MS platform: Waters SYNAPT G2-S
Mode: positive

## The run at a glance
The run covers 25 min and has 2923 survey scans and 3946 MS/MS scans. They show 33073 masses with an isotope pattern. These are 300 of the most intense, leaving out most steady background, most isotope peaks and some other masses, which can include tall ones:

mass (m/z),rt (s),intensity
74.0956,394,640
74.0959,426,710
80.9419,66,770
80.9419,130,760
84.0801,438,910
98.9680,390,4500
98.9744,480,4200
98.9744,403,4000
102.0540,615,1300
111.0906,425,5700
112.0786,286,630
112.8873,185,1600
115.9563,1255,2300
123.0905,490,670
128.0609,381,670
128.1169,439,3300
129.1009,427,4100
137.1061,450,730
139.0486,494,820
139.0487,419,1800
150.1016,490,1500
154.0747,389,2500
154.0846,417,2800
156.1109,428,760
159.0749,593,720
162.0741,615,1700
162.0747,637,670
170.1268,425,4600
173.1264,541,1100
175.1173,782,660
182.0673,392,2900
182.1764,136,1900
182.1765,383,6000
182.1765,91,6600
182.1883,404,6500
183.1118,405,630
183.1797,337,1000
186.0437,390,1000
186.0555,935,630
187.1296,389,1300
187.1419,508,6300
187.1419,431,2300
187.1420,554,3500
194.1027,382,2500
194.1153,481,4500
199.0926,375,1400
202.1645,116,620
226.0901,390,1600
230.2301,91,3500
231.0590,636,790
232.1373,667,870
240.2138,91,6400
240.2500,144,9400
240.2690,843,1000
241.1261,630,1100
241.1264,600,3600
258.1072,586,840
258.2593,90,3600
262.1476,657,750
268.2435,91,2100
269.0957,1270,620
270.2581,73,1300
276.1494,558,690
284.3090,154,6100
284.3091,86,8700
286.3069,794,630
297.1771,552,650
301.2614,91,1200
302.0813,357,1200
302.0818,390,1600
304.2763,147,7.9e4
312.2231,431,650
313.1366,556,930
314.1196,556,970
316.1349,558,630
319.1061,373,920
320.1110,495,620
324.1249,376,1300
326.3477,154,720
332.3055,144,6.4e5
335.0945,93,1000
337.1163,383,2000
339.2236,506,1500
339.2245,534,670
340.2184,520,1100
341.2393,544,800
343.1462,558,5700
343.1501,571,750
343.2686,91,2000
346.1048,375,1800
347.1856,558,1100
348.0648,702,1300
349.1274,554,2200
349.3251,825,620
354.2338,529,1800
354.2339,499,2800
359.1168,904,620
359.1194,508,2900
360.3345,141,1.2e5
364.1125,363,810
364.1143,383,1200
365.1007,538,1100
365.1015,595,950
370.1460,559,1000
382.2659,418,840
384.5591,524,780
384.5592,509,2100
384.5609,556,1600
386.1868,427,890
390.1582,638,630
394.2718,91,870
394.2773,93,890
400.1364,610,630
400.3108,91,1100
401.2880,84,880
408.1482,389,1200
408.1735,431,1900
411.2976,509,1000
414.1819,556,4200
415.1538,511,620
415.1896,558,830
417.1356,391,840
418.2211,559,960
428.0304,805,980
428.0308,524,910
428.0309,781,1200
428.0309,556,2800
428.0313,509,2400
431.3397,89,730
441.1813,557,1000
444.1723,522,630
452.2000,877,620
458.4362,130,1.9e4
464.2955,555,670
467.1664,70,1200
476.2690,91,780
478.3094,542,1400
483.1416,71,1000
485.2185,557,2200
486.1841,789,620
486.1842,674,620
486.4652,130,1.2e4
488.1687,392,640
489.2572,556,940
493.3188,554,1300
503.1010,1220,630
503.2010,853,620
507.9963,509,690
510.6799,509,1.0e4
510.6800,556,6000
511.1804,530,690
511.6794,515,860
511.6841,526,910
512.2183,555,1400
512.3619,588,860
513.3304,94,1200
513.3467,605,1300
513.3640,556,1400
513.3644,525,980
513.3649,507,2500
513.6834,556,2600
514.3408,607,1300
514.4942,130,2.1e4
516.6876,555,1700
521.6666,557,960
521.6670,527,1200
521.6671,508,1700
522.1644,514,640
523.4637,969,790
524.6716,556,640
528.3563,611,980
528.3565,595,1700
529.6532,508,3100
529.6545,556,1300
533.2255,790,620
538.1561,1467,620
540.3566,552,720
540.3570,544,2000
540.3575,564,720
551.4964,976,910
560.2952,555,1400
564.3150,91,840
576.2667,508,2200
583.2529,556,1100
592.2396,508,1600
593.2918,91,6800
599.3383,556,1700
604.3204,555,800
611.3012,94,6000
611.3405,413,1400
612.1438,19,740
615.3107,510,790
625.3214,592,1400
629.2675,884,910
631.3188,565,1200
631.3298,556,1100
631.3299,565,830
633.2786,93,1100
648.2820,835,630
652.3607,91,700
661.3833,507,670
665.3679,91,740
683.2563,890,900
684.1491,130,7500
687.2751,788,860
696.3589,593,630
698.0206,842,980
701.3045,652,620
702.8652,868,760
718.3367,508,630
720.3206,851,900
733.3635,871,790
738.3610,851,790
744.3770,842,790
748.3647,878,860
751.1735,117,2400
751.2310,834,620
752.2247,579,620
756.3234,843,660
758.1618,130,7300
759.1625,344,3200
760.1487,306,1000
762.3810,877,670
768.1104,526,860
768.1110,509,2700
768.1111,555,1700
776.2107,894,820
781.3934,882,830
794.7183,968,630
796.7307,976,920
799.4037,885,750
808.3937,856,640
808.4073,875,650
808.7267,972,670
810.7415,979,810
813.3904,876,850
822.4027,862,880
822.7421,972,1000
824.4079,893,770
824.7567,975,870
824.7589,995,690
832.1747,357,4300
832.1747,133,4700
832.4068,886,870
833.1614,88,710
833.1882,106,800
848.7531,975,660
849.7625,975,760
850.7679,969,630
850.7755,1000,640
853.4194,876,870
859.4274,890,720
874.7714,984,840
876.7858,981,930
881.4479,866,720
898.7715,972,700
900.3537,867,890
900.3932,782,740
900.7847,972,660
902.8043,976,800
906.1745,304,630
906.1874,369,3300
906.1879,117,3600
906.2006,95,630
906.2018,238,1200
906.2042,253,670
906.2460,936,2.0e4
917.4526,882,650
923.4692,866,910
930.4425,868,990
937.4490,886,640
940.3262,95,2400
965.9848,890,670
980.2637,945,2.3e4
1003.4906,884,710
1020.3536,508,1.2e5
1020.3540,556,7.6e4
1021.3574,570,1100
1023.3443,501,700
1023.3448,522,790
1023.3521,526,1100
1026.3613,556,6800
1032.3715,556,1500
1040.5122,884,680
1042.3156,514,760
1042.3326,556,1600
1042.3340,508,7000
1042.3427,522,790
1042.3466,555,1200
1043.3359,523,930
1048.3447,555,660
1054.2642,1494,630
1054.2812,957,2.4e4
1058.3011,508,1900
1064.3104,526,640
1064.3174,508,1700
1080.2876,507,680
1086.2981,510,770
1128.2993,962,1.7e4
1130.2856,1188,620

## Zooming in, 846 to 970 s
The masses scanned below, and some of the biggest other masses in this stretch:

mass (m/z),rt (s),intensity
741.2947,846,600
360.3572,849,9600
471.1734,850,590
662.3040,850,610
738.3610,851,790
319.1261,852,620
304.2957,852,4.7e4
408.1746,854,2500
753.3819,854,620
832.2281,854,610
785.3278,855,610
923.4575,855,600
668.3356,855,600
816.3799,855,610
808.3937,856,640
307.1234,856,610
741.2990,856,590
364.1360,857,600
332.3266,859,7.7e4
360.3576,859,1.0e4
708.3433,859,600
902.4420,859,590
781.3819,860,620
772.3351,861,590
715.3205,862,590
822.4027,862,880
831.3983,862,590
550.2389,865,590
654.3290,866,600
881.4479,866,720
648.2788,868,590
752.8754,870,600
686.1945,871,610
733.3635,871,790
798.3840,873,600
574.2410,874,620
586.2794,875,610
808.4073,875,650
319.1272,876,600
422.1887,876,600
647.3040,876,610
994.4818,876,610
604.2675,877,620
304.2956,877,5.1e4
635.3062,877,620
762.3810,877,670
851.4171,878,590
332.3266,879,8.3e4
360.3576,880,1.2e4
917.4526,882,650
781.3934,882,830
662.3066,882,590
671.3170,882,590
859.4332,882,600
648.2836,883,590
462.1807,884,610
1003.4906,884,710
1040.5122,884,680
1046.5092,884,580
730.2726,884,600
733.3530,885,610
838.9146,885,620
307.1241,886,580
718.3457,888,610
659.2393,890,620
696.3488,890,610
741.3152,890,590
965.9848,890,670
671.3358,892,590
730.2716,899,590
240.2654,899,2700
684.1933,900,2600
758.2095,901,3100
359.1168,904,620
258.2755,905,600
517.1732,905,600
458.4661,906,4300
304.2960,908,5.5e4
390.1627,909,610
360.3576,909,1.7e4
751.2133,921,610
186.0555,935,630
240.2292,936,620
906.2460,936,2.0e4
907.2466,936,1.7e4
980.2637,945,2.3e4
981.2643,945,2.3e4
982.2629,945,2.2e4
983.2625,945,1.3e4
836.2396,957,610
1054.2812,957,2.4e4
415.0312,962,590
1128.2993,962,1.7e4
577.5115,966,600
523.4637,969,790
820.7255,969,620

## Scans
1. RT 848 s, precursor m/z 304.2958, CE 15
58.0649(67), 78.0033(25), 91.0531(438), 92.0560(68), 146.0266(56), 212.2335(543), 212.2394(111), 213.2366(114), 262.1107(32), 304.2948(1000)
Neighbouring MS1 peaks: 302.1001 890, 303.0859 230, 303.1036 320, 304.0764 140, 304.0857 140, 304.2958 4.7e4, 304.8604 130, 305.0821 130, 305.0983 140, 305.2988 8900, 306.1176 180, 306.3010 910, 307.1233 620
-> Composition C21H38N+; not identified further. A better scan would help confirm this.

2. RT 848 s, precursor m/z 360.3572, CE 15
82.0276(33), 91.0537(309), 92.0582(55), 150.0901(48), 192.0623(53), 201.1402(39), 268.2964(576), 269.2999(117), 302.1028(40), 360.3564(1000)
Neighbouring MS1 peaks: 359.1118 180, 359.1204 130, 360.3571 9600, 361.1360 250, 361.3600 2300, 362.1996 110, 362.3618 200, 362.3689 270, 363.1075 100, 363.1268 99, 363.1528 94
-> Tentatively Cetalkonium, CCCCCCCCCCCCCCCC[N+](C)(C)Cc1ccccc1 or a related isomer (C25H46N, [M]+). A better scan would help confirm this.
Peaks:
- m/z 268.2964 C18H38N+
- m/z 91.0537 C7H7+

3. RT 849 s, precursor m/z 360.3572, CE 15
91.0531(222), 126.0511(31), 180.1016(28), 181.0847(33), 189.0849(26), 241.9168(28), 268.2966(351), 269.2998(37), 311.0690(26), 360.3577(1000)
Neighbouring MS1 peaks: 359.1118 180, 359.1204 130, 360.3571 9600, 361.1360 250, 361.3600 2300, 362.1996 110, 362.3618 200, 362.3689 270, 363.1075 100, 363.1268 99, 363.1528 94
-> Tentatively Cetalkonium, CCCCCCCCCCCCCCCC[N+](C)(C)Cc1ccccc1 or a related isomer (C25H46N, [M]+). A better scan would help confirm this.
Peaks:
- m/z 360.3577 C25H46N+ precursor
- m/z 268.2966 C18H38N+
- m/z 91.0531 C7H7+

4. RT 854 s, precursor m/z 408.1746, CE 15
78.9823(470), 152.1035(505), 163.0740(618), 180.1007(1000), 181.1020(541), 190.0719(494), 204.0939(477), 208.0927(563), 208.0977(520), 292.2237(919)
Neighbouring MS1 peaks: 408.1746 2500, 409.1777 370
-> Candidate ion formulas, none certain: C16H30N3O7S+ 0.10.

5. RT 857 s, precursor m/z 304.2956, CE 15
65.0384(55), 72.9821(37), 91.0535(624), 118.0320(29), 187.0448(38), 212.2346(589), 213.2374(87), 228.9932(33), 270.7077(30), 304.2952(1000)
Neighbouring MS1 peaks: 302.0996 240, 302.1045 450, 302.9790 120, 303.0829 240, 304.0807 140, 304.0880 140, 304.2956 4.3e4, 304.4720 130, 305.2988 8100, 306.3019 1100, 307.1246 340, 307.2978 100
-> Likely Benzododecinium, CCCCCCCCCCCC[N+](C)(C)Cc1ccccc1 or a close isomer (C21H38N, [M]+). A better scan would help confirm this.
Peaks:
- m/z 304.2952 C21H38N+ precursor
- m/z 212.2346 C14H30N+
- m/z 91.0535 C7H7+
- m/z 65.0384 C5H5+

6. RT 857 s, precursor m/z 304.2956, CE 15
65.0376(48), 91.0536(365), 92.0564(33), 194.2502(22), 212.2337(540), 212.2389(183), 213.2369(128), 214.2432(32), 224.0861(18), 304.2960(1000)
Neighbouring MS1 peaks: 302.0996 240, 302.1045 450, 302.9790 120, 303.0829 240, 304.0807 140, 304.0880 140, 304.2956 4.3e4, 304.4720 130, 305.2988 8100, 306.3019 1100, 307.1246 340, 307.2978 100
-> Composition C21H38N+; not identified further. A better scan would help confirm this.

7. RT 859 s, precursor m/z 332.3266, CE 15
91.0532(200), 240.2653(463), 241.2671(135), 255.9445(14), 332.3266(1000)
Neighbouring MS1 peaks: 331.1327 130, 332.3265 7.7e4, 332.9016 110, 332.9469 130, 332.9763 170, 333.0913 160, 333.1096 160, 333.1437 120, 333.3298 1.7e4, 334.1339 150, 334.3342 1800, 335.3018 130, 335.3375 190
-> Benzyl-dimethyl-tetradecylammonium, CCCCCCCCCCCCCC[N+](C)(C)Cc1ccccc1 or a close isomer (C23H42N, [M]+). A better scan would help confirm this.
Peaks:
- m/z 332.3266 C23H42N+ precursor
- m/z 240.2653 C16H34N+
- m/z 91.0532 C7H7+

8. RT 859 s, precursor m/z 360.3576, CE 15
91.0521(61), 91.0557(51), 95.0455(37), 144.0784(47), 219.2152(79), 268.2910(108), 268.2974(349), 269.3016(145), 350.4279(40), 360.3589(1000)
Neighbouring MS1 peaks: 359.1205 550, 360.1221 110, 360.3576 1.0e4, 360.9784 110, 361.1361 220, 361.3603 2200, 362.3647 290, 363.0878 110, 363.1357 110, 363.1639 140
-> Ion formula probably C25H46N+. A better scan would help confirm this.

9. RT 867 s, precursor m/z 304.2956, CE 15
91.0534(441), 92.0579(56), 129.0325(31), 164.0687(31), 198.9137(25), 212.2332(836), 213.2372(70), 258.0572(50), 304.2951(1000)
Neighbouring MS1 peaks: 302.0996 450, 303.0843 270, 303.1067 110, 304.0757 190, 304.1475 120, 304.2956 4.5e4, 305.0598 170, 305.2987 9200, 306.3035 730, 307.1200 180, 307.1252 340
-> Ion formula probably C21H38N+. A better scan would help confirm this.

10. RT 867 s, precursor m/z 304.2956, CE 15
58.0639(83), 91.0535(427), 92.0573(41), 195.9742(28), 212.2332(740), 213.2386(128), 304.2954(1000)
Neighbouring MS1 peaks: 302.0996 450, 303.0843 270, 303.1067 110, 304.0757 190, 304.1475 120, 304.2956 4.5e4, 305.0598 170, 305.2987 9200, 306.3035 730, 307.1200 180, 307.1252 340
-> Composition C21H38N+; not identified further. A better scan would help confirm this.

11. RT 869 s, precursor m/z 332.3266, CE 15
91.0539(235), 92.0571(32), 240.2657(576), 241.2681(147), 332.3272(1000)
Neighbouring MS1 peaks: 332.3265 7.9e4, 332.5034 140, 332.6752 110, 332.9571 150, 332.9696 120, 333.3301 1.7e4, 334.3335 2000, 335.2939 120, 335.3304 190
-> Benzyl-dimethyl-tetradecylammonium, CCCCCCCCCCCCCC[N+](C)(C)Cc1ccccc1 or a close isomer (C23H42N, [M]+). A better scan would help confirm this.
Peaks:
- m/z 332.3272 C23H42N+ precursor
- m/z 240.2657 C16H34N+
- m/z 91.0539 C7H7+

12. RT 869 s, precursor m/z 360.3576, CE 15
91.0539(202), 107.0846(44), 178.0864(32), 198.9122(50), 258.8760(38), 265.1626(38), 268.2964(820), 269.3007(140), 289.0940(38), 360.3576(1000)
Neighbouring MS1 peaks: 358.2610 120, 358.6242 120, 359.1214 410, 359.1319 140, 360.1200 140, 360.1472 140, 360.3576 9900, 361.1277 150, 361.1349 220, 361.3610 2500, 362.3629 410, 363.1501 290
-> Tentatively Cetalkonium, CCCCCCCCCCCCCCCC[N+](C)(C)Cc1ccccc1 or a related isomer (C25H46N, [M]+). A better scan would help confirm this.
Peaks:
- m/z 360.3576 C25H46N+ precursor
- m/z 268.2964 C18H38N+
- m/z 107.0846 C8H11+
- m/z 91.0539 C7H7+

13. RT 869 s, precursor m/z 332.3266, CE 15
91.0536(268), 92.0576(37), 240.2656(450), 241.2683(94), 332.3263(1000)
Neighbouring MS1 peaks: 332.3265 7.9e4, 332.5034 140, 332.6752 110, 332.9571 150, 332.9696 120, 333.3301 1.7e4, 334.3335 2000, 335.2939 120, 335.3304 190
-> Benzyl-dimethyl-tetradecylammonium, CCCCCCCCCCCCCC[N+](C)(C)Cc1ccccc1 or a close isomer (C23H42N, [M]+). A better scan would help confirm this.
Peaks:
- m/z 332.3263 C23H42N+ precursor
- m/z 240.2656 C16H34N+
- m/z 91.0536 C7H7+

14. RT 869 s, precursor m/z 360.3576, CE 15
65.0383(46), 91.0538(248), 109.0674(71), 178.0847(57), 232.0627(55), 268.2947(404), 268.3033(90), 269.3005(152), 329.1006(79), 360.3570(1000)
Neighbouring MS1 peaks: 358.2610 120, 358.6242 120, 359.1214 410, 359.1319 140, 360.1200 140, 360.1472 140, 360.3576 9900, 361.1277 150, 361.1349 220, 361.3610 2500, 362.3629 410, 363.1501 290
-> Ion formula probably C25H46N+. A better scan would help confirm this.

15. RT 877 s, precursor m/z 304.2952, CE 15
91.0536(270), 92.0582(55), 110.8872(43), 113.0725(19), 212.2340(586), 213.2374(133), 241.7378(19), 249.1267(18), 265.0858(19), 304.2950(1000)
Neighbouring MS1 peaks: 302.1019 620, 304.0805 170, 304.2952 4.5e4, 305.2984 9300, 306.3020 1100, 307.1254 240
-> Candidate ion formulas, none certain: C16H38N3O2+ 0.11.

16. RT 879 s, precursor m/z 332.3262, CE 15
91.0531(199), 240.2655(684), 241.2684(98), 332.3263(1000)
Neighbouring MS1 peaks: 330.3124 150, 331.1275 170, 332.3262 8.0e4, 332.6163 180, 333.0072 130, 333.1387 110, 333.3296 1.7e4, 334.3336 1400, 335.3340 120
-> Likely Benzyl-dimethyl-tetradecylammonium, CCCCCCCCCCCCCC[N+](C)(C)Cc1ccccc1 or a close isomer (C23H42N, [M]+). Likely class: Benzene and substituted derivatives. A better scan would help confirm this.
Peaks:
- m/z 332.3263 C23H42N+ precursor
- m/z 240.2655 C16H34N+
- m/z 91.0531 C7H7+

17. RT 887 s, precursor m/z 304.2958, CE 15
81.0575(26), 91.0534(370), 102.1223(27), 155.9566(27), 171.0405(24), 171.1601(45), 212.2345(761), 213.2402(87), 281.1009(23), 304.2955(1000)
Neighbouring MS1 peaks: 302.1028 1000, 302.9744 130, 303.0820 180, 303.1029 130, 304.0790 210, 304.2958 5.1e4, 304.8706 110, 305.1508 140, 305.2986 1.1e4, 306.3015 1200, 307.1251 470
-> Likely Benzododecinium, CCCCCCCCCCCC[N+](C)(C)Cc1ccccc1 or a close isomer (C21H38N, [M]+). A better scan would help confirm this.
Peaks:
- m/z 304.2955 C21H38N+ precursor
- m/z 212.2345 C14H30N+
- m/z 91.0534 C7H7+

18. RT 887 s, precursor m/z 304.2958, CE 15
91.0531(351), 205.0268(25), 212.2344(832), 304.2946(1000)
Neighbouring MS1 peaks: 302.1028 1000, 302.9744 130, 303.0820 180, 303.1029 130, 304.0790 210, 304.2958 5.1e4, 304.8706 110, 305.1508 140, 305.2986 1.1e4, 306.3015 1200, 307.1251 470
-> Candidate ion formulas, none certain: C16H38N3O2+ 0.33; C21H38N+ 0.27.

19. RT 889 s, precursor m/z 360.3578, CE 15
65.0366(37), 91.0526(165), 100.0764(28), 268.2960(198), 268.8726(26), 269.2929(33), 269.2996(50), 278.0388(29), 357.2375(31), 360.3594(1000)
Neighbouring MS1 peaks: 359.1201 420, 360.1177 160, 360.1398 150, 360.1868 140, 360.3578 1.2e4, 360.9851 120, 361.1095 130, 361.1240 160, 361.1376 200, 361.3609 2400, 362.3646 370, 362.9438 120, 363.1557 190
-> Tentatively Cetalkonium, CCCCCCCCCCCCCCCC[N+](C)(C)Cc1ccccc1 or a related isomer (C25H46N, [M]+). A better scan would help confirm this.
Peaks:
- m/z 360.3594 C25H46N+ precursor
- m/z 268.2960 C18H38N+
- m/z 91.0526 C7H7+
- m/z 65.0366 C5H5+

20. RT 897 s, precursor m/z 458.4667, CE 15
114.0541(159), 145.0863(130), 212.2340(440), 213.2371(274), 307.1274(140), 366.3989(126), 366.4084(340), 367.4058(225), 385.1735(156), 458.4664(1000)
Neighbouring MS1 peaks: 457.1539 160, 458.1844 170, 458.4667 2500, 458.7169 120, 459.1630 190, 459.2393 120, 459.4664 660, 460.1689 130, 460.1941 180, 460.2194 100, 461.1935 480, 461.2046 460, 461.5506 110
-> Ion formula probably C32H60N+. A better scan would help confirm this. Some main peaks are unassigned, so the spectrum may be mixed.

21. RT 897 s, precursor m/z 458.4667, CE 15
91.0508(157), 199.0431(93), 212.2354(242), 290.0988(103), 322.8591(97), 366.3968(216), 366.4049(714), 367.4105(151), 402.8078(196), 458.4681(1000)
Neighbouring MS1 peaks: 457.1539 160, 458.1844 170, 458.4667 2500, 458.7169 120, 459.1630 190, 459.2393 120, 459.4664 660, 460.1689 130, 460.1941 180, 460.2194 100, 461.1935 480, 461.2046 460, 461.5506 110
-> Ion formula probably C32H60N+.

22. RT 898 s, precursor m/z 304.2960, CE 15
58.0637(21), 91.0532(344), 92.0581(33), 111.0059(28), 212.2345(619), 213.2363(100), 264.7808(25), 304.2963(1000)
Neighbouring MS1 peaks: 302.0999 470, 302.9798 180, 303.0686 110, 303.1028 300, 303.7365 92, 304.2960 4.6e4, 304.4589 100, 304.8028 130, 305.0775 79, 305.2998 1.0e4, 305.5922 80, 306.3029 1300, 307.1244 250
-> Likely Benzododecinium, CCCCCCCCCCCC[N+](C)(C)Cc1ccccc1 or a close isomer (C21H38N, [M]+). Likely class: Benzene and substituted derivatives. A better scan would help confirm this.
Peaks:
- m/z 304.2963 C21H38N+ precursor
- m/z 212.2345 C14H30N+
- m/z 91.0532 C7H7+

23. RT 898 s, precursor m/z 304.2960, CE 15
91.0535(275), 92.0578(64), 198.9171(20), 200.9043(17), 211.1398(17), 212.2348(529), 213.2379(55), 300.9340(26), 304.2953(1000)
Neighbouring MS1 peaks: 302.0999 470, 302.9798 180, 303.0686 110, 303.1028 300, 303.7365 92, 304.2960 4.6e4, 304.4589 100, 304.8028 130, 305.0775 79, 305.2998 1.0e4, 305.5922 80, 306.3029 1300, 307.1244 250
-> Likely Benzododecinium, CCCCCCCCCCCC[N+](C)(C)Cc1ccccc1 or a close isomer (C21H38N, [M]+). A better scan would help confirm this.
Peaks:
- m/z 304.2953 C21H38N+ precursor
- m/z 212.2348 C14H30N+
- m/z 91.0535 C7H7+

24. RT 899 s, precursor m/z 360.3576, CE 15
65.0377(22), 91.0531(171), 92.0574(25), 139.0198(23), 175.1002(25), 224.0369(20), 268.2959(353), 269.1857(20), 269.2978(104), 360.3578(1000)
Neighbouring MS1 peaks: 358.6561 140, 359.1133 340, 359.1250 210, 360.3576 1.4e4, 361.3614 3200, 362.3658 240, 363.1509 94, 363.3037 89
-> Tentatively Cetalkonium, CCCCCCCCCCCCCCCC[N+](C)(C)Cc1ccccc1 or a related isomer (C25H46N, [M]+). A better scan would help confirm this.
Peaks:
- m/z 360.3578 C25H46N+ precursor
- m/z 268.2959 C18H38N+
- m/z 91.0531 C7H7+
- m/z 65.0377 C5H5+

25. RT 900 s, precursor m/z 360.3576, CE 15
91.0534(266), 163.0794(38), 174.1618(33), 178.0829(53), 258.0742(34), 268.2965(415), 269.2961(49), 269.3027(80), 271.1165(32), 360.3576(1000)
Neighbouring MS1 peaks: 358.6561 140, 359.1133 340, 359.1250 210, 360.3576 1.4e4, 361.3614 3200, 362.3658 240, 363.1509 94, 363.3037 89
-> Tentatively Cetalkonium, CCCCCCCCCCCCCCCC[N+](C)(C)Cc1ccccc1 or a related isomer (C25H46N, [M]+). A better scan would help confirm this.
Peaks:
- m/z 360.3576 C25H46N+ precursor
- m/z 268.2965 C18H38N+
- m/z 91.0534 C7H7+

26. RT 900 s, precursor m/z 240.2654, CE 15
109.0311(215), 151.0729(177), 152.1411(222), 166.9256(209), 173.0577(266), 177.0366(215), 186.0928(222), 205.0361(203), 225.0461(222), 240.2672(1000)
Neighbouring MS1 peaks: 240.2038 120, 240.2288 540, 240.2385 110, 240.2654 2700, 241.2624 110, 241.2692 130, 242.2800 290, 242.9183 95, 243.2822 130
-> Composition C16H34N+; not identified further. May be an in-source fragment. Some main peaks are unassigned, so the spectrum may be mixed.

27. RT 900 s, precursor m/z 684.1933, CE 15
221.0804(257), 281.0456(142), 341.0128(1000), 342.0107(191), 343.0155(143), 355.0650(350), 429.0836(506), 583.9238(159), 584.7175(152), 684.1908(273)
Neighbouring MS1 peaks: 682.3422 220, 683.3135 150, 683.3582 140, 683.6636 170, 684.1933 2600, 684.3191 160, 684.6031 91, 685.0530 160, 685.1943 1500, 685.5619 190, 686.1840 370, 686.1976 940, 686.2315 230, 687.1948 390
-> Reads as siloxane background ion. A better scan would help confirm this.

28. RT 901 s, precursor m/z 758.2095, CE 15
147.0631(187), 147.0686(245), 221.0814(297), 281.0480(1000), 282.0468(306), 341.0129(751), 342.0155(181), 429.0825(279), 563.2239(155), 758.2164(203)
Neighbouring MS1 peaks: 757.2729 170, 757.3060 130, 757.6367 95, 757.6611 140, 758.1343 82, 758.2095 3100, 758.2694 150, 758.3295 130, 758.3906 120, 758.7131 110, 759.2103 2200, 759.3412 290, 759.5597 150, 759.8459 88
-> Reads as siloxane background ion. A better scan would help confirm this.

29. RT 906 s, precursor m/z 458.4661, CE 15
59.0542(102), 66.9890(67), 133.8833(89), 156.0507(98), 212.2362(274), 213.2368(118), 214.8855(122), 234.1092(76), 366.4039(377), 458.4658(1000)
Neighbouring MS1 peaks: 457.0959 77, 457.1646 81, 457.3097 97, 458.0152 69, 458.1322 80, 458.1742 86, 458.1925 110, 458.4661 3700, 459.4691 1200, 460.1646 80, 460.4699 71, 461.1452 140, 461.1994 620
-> Ion formula probably C32H60N+. A better scan would help confirm this.

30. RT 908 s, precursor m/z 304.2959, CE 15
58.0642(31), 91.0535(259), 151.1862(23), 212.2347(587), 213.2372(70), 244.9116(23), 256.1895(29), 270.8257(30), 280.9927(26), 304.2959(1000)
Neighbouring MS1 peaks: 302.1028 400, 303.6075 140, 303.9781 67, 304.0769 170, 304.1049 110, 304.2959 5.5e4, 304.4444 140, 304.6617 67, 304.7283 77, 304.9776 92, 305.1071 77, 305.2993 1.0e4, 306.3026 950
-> Benzododecinium, CCCCCCCCCCCC[N+](C)(C)Cc1ccccc1 or a close isomer (C21H38N, [M]+). A better scan would help confirm this.
Peaks:
- m/z 304.2959 C21H38N+ precursor
- m/z 212.2347 C14H30N+
- m/z 91.0535 C7H7+
- m/z 58.0642 C3H8N+

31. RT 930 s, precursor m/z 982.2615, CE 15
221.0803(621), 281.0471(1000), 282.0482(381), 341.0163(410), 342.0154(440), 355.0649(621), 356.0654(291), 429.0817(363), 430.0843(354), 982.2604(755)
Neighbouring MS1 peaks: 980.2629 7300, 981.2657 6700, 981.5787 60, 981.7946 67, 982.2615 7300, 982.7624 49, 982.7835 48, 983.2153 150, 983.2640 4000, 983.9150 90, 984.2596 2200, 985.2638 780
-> Reads as siloxane background ion. A better scan would help confirm this.

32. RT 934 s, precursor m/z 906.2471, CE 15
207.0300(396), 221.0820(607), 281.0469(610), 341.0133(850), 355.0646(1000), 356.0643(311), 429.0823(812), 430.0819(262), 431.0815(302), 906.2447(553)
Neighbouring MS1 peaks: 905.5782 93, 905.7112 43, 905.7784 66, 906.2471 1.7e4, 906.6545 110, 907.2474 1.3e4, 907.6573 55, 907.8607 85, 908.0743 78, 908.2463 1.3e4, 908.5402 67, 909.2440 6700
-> Reads as siloxane background ion. A better scan would help confirm this.

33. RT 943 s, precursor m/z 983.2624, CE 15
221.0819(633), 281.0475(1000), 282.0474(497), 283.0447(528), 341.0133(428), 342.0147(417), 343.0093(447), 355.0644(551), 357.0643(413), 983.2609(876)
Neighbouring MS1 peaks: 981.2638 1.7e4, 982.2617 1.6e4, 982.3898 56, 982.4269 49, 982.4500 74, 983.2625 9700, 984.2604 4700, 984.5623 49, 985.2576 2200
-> Reads as siloxane background ion. A better scan would help confirm this.

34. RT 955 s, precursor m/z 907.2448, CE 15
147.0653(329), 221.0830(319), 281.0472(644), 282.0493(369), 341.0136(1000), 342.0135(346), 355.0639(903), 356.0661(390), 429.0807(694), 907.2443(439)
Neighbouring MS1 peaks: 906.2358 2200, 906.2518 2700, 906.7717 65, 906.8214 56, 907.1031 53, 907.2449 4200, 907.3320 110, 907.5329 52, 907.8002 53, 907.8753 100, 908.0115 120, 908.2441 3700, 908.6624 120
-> Reads as siloxane background ion. A better scan would help confirm this.

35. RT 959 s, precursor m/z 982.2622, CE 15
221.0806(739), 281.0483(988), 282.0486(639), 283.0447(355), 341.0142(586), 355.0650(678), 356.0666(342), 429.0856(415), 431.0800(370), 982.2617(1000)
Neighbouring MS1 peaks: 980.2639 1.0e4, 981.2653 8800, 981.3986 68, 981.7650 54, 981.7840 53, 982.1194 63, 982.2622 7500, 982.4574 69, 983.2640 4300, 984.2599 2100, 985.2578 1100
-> Reads as siloxane background ion. A better scan would help confirm this.

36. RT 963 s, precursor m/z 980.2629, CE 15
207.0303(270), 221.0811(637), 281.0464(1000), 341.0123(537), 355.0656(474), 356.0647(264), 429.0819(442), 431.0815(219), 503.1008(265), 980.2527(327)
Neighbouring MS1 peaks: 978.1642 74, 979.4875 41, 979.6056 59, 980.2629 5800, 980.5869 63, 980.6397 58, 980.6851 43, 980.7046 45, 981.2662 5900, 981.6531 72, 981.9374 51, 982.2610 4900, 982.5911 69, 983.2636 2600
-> Reads as siloxane background ion.

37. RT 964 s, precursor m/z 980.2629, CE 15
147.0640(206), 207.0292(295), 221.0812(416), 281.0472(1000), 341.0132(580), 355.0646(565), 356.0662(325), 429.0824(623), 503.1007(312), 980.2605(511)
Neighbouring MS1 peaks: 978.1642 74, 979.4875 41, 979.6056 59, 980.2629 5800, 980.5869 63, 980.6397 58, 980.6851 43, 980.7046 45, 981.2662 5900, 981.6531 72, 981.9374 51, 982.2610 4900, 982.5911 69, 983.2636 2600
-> Reads as siloxane background ion. A better scan would help confirm this.

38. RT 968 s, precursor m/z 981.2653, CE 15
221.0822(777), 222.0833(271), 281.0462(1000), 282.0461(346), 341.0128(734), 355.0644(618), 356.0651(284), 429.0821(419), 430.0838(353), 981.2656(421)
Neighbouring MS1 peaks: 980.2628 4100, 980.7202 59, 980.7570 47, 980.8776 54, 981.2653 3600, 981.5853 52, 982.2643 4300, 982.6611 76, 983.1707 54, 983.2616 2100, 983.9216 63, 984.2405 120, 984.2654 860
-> Reads as siloxane background ion. A better scan would help confirm this.

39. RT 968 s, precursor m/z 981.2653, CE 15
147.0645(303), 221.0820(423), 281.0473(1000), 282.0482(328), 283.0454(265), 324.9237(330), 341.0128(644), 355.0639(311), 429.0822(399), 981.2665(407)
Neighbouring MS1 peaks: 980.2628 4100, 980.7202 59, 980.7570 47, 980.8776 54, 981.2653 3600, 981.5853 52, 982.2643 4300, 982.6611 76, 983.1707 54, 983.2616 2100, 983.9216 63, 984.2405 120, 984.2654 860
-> Reads as siloxane background ion. A better scan would help confirm this.

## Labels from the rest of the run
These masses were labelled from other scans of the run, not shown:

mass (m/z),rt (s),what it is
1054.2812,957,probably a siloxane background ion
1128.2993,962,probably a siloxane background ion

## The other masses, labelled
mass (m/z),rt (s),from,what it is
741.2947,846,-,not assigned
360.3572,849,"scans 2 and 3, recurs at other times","tentatively Cetalkonium or an isomer, C25H46N [M]+, usually a lab contaminant (perhaps background, or a peak's tail)"
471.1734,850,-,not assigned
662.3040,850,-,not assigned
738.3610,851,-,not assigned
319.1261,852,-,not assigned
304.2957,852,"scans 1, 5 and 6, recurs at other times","likely Benzododecinium or an isomer, C21H38N [M]+, usually a lab contaminant (perhaps background, or a peak's tail)"
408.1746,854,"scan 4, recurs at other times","not assigned (perhaps background, or a peak's tail)"
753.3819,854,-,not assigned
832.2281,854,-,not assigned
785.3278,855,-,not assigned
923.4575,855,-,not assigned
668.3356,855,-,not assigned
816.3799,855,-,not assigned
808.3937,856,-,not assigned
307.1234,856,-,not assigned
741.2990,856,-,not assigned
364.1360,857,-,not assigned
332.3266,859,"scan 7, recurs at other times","likely Benzyl-dimethyl-tetradecylammonium or an isomer, C23H42N [M]+, usually a lab contaminant (perhaps background, or a peak's tail)"
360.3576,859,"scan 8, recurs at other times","tentatively C25H46N+ (perhaps background, or a peak's tail)"
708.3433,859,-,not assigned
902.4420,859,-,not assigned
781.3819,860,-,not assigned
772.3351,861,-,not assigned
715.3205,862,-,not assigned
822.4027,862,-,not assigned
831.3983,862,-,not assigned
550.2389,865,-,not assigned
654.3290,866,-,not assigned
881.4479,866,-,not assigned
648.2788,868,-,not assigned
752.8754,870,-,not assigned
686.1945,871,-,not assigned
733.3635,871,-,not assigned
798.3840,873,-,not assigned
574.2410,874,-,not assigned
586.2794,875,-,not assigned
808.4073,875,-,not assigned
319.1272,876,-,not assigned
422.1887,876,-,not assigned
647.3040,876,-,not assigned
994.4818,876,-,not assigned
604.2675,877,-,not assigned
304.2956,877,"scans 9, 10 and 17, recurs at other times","likely Benzododecinium or an isomer, C21H38N [M]+, usually a lab contaminant (perhaps background, or a peak's tail)"
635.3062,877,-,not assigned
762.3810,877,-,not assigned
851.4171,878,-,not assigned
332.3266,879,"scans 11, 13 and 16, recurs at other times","likely Benzyl-dimethyl-tetradecylammonium or an isomer, C23H42N [M]+, usually a lab contaminant (perhaps background, or a peak's tail)"
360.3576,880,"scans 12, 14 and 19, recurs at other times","tentatively Cetalkonium or an isomer, C25H46N [M]+, usually a lab contaminant (perhaps background, or a peak's tail)"
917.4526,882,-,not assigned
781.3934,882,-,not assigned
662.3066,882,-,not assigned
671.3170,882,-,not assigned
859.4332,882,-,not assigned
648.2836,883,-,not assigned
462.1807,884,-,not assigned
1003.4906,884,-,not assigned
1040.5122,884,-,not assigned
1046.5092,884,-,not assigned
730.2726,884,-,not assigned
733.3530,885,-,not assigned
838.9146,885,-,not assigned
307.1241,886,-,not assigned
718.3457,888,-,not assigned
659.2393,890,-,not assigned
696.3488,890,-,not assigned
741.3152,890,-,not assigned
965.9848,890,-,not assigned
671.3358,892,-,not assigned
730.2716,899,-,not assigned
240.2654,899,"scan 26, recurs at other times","probably C16H34N+ (the spectrum may be mixed) (perhaps background, or a peak's tail)"
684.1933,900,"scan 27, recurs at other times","probably a siloxane background ion (perhaps background, or a peak's tail)"
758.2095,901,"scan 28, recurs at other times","probably a siloxane background ion (perhaps background, or a peak's tail)"
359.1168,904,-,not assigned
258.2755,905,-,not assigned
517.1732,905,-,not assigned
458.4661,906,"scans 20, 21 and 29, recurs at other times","tentatively C32H60N+ (the spectrum may be mixed) (perhaps background, or a peak's tail)"
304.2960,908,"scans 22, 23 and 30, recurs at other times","likely Benzododecinium or an isomer, C21H38N [M]+, usually a lab contaminant (perhaps background, or a peak's tail)"
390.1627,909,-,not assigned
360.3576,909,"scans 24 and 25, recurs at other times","tentatively Cetalkonium or an isomer, C25H46N [M]+, usually a lab contaminant (perhaps background, or a peak's tail)"
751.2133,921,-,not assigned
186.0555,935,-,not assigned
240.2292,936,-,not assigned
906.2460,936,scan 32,probably a siloxane background ion
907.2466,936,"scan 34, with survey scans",probably an isotope peak of 906.2460
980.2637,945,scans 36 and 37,probably a siloxane background ion
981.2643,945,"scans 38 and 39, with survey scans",probably an isotope peak of 980.2637
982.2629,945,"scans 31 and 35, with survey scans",probably an isotope peak of 980.2637
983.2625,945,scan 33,probably a siloxane background ion
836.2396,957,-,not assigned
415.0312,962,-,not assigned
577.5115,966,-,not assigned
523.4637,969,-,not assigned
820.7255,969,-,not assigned